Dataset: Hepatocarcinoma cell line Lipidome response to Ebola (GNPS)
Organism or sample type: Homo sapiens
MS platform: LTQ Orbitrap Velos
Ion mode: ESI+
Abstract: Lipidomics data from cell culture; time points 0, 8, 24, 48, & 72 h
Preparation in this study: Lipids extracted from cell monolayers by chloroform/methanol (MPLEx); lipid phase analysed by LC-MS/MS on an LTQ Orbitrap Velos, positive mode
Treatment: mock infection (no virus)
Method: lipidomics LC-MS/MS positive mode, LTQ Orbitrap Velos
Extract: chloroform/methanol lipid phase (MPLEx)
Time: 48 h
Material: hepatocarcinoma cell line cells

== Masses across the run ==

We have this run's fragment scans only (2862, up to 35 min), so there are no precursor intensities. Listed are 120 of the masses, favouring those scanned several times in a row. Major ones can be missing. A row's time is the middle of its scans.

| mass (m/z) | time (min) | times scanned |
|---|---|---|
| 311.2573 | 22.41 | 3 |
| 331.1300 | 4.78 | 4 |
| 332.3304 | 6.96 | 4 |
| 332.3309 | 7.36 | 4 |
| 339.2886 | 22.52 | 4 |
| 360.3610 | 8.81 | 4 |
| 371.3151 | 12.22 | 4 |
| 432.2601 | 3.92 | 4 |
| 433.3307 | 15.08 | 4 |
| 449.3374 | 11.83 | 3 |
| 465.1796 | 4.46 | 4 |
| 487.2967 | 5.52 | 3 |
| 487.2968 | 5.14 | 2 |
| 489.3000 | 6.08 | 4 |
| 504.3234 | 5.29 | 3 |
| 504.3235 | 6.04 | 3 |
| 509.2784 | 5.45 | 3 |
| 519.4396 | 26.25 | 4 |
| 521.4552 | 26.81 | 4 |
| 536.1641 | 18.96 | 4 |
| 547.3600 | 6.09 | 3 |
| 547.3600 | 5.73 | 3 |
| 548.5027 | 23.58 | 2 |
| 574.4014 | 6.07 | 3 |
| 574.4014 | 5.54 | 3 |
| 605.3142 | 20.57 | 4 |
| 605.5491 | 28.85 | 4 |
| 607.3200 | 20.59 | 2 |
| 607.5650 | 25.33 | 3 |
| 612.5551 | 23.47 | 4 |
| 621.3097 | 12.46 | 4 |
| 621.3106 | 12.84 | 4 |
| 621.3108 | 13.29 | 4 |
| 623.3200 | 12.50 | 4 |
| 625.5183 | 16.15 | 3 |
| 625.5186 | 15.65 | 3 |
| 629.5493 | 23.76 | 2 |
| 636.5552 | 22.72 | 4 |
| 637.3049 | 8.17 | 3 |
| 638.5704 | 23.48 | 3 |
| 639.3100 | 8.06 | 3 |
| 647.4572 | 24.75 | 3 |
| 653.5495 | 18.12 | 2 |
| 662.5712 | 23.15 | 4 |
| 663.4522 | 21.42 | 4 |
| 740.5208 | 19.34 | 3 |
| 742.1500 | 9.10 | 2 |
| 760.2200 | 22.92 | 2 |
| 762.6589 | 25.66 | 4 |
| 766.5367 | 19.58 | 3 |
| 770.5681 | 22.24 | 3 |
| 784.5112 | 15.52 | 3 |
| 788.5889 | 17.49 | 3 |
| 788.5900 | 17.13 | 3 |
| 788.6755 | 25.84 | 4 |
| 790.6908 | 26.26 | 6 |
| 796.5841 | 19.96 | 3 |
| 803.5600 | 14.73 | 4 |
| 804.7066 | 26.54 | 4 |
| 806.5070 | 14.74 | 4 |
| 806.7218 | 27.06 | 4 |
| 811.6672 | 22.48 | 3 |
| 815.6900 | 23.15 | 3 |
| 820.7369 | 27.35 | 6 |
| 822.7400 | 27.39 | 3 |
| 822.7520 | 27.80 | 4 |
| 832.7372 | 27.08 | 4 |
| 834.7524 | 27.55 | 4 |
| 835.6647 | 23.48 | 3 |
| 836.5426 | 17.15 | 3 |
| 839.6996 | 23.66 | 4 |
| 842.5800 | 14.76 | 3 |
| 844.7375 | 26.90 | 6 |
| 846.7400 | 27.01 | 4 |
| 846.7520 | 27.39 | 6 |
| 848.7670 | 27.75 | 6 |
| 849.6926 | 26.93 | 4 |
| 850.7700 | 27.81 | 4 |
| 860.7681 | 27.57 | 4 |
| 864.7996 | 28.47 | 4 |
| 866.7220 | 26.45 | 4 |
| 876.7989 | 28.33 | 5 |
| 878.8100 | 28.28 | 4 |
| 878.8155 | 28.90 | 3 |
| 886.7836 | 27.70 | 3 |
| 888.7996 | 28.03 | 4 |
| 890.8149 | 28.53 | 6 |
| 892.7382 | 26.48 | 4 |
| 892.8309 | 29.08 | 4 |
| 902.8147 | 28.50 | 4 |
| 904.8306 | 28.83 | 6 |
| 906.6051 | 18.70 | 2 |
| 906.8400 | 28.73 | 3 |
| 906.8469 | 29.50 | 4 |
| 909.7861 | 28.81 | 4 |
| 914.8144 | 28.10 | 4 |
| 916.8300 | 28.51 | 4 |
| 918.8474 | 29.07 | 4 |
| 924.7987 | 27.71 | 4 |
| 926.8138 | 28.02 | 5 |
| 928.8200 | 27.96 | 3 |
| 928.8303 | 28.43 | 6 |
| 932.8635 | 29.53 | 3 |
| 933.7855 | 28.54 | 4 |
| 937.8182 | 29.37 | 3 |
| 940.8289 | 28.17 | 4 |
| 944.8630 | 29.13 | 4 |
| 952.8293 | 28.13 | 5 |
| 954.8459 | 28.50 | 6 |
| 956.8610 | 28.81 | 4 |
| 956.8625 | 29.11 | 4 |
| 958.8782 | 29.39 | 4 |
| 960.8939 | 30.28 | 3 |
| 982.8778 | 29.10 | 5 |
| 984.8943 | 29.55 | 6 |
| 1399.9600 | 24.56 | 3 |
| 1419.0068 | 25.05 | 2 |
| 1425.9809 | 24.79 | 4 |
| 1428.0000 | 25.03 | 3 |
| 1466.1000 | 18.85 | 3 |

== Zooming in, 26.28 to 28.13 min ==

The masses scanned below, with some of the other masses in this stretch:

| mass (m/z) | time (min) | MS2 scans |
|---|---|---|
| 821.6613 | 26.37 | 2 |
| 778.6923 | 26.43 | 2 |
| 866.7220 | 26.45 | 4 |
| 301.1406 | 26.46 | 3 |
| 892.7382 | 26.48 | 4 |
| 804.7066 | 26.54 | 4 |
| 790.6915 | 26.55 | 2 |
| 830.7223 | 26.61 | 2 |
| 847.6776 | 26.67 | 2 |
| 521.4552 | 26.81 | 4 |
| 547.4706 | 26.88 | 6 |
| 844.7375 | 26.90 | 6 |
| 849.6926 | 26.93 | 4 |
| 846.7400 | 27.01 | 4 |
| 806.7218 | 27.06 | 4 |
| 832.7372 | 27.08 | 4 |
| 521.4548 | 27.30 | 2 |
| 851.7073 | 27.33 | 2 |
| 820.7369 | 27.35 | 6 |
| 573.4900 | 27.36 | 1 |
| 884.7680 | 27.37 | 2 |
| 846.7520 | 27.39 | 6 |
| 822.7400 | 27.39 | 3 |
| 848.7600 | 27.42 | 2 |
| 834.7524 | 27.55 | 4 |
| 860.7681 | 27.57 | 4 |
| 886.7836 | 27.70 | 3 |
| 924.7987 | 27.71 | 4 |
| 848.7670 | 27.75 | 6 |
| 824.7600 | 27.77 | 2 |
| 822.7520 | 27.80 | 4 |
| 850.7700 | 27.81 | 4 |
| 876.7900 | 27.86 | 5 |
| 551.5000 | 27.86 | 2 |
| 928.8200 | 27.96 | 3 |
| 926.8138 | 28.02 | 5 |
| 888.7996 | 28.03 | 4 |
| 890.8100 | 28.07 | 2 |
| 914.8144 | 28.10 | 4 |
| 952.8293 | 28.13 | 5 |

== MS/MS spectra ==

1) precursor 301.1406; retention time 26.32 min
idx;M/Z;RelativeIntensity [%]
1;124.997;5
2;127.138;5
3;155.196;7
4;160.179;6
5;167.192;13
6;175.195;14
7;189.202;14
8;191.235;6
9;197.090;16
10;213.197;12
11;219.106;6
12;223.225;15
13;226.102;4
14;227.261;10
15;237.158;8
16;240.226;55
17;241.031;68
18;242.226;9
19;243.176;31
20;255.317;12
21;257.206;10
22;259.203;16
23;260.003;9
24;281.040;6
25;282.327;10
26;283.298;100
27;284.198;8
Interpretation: Tentative composition C16H22NaO4+. A better scan would help confirm this. Some main peaks are unassigned, so the spectrum may be mixed.

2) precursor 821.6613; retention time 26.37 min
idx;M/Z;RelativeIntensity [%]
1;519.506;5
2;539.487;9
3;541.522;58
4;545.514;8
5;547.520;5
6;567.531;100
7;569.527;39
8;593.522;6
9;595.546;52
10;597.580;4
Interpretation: Ion formula C51H90NaO6+; adduct and structure open. Class: Glycerolipids. A better scan would help confirm this.

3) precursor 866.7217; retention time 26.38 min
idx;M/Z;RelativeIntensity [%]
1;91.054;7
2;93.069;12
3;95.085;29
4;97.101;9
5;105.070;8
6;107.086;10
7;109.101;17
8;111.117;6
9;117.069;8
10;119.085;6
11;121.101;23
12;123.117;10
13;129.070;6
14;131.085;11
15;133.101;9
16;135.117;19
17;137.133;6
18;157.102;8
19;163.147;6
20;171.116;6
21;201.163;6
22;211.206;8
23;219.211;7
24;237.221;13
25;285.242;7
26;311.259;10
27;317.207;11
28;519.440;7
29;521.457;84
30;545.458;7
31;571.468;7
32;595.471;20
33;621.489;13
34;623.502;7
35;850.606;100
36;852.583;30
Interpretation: Assigned product ions: 595.471 C39H63O4+, 521.457 C33H61O4+, 135.117 C10H15+, 121.101 C9H13+, 109.101 C8H13+, 95.085 C7H11+. Lipid: TG 52:7 (C55H92O6, [M+NH4]+).

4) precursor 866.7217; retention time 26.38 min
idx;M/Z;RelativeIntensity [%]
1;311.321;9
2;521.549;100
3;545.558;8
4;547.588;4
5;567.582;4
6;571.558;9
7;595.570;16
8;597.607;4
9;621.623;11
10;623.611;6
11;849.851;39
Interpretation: Tentative composition C55H96NO6+.

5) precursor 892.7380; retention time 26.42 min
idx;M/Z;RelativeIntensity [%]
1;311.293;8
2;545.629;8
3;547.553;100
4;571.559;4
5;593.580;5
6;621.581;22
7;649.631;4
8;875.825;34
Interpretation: Ion formula C57H98NO6+; adduct and structure open. A better scan would help confirm this.

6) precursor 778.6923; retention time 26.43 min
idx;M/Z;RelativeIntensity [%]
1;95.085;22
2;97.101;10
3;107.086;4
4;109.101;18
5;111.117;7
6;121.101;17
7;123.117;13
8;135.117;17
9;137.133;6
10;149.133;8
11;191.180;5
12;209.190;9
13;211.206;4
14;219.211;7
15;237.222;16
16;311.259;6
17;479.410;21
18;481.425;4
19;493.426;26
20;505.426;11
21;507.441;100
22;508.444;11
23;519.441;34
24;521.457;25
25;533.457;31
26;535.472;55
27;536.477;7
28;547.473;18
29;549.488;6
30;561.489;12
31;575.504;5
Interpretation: Fragments: 535.472 C34H63O4+, 519.441 C33H59O4+, 507.441 C32H59O4+. triacylglycerol; TG 45:2; C48H88O6; [M+NH4]+.

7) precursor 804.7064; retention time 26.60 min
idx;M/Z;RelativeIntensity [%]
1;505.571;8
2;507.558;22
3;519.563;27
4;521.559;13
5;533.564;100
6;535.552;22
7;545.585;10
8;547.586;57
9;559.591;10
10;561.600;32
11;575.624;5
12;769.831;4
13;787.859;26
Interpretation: Tentative composition C50H94NO6+. A better scan would help confirm this.

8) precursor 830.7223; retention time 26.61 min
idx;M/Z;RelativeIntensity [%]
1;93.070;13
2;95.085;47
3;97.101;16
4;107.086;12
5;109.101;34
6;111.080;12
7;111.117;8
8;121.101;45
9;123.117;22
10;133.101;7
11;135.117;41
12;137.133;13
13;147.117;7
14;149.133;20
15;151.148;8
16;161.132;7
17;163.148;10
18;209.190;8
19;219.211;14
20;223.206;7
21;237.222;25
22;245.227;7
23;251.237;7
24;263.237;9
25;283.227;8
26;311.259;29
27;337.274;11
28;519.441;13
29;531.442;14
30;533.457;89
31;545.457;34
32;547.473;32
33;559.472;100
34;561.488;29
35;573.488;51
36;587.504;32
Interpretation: Fragment formulas: 573.488 C37H65O4+, 559.472 C36H63O4+, 533.457 C34H61O4+. [M+NH4]+ of TG 49:4, C52H92O6 (rule-based lipid annotation).

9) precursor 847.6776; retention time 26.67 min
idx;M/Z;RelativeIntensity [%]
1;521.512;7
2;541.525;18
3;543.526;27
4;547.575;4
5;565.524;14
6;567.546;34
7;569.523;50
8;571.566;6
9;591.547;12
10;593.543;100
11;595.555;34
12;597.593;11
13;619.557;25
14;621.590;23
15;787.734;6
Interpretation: Tentative composition C53H92NaO6+. A better scan would help confirm this.

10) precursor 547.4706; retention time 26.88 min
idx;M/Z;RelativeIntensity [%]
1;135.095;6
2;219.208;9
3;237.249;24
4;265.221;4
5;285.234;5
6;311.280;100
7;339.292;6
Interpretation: Tentative composition C35H63O4+. A better scan would help confirm this. Some main peaks are unassigned, so the spectrum may be mixed.

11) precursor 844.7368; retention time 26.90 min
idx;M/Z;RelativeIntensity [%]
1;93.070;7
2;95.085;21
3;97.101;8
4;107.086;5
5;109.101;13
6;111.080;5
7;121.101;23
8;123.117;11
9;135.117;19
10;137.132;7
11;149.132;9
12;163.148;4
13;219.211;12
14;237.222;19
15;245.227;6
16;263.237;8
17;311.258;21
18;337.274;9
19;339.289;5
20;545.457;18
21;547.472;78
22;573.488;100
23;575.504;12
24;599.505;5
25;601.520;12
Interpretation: Fragment formulas: 573.488 C37H65O4+, 547.472 C35H63O4+, 121.101 C9H13+, 95.085 C7H11+. Lipid: TG 50:4 (C53H94O6, [M+NH4]+). Only the total of carbons and double bonds is known.

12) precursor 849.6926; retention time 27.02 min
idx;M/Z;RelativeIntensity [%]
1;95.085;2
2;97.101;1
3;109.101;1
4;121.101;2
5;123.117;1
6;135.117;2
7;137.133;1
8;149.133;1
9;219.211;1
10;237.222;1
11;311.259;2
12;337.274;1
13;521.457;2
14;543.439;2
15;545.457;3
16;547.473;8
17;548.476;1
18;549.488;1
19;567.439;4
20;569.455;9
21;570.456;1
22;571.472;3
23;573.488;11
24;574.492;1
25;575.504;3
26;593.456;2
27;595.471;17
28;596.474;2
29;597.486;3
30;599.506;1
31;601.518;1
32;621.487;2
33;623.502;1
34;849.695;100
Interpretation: Comes out with scan 11, and together they fit one molecule, C53H94O6, as [M+NH4]+ there and [M+Na]+ here. So this ion is probably C53H94NaO6+.

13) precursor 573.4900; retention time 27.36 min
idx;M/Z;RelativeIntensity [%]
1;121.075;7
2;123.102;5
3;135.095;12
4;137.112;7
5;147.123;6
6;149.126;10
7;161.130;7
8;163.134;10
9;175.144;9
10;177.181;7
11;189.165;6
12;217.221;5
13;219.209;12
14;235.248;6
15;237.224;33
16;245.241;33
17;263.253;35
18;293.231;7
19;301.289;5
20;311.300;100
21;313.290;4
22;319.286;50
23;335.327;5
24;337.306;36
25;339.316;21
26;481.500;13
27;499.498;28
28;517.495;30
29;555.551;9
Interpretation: Small ions: 163.134 C8H19O3+, 147.123 C5H15N4O+, 121.075 C7H9N2+.

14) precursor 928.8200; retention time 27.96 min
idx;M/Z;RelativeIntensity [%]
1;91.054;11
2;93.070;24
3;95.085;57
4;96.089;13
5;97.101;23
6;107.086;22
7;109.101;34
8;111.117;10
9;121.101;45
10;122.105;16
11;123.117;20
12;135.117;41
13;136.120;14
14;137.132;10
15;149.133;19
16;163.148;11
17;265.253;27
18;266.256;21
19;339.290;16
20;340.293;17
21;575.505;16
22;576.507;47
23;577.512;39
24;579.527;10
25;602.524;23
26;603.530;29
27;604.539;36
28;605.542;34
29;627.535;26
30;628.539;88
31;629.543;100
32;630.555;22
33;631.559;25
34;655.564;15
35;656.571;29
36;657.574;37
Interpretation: Tentative composition C59H108NO6+. The selected precursor is its M+2 isotope peak.

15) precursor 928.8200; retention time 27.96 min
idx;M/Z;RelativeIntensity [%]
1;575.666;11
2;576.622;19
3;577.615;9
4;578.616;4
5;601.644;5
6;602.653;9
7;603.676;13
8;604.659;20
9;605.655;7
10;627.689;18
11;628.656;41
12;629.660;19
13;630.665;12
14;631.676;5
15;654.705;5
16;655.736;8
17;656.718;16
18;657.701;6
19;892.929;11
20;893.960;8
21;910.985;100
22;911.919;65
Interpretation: Tentative composition C59H108NO6+. The selected precursor is its M+2 isotope peak.

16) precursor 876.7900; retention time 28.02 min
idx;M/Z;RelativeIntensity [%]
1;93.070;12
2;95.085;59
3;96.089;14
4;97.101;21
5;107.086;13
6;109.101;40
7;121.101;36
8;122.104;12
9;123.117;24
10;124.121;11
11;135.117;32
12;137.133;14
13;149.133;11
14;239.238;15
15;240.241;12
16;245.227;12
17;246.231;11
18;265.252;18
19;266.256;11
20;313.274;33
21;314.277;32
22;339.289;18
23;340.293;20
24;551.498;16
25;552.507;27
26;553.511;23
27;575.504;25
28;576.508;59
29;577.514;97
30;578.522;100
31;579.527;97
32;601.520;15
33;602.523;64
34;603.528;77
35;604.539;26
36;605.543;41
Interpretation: Tentative composition C55H104NO6+. The selected precursor is its M+2 isotope peak.

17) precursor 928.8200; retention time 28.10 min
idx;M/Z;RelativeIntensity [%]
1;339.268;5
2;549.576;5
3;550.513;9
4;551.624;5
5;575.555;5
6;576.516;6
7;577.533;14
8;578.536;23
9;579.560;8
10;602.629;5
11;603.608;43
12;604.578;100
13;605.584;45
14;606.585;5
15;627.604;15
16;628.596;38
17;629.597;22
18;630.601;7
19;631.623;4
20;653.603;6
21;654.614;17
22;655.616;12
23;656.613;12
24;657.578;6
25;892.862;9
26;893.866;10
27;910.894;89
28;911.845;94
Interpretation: Ion formula C59H108NO6+; adduct and structure open. The selected precursor is its M+2 isotope peak.

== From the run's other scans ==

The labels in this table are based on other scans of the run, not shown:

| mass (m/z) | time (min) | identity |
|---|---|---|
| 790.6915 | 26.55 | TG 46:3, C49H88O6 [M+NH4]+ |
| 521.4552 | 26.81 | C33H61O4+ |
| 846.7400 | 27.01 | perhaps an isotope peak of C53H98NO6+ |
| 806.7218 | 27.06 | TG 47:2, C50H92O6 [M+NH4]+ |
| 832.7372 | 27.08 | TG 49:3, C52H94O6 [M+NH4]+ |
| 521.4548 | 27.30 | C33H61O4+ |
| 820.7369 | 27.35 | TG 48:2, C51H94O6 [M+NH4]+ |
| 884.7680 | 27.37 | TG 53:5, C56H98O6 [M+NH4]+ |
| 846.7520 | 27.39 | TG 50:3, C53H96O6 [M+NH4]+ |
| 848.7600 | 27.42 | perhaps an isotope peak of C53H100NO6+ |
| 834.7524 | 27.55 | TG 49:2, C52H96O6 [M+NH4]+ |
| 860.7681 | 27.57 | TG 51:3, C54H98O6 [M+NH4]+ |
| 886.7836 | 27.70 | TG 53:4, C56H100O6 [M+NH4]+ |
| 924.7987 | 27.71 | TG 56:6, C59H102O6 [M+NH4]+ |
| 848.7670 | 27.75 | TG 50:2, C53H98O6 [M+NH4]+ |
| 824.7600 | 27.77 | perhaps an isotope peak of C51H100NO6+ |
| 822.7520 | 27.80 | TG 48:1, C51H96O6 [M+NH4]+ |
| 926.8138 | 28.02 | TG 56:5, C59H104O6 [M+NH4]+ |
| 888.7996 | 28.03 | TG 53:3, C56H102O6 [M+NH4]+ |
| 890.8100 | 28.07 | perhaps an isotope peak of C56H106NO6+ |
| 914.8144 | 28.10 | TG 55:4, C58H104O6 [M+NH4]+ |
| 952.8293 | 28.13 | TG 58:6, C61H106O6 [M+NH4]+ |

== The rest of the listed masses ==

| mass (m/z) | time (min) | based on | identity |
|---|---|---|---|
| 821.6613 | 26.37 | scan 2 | probably C51H90NaO6+ |
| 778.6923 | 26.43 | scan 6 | TG 45:2, C48H88O6 [M+NH4]+ |
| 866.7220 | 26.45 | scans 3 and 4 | TG 52:7, C55H92O6 [M+NH4]+ |
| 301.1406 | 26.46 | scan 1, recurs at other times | tentatively C16H22NaO4+ (the spectrum may be mixed) (perhaps background, or a peak's tail) |
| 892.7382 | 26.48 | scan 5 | probably C57H98NO6+ |
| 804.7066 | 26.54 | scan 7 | tentatively C50H94NO6+ |
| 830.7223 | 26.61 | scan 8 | TG 49:4, C52H92O6 [M+NH4]+ |
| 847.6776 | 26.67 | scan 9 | tentatively C53H92NaO6+ |
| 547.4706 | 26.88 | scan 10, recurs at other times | tentatively C35H63O4+ (the spectrum may be mixed) (perhaps background, or a peak's tail) |
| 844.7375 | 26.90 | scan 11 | TG 50:4, C53H94O6 [M+NH4]+ |
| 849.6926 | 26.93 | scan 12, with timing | probably [M+Na]+ of the molecule that gives 844.7375 (TG 50:4) |
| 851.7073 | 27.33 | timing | probably [M+Na]+ of the molecule that gives 846.7520 (TG 50:3) |
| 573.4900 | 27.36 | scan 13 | unassigned |
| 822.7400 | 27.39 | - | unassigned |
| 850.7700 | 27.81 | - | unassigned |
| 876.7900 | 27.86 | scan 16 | perhaps an isotope peak of C55H104NO6+ |
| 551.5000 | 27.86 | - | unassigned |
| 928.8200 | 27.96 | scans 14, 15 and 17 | perhaps an isotope peak of C59H108NO6+ |

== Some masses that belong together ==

- At 26.90 min, 2 masses probably come from one molecule, TG 50:4 (C53H94O6): 844.7375 [M+NH4]+ and 849.6926 [M+Na]+.
- At 27.39 min, 2 masses probably come from one molecule, TG 50:3 (C53H96O6): 846.7520 [M+NH4]+ and 851.7073 [M+Na]+.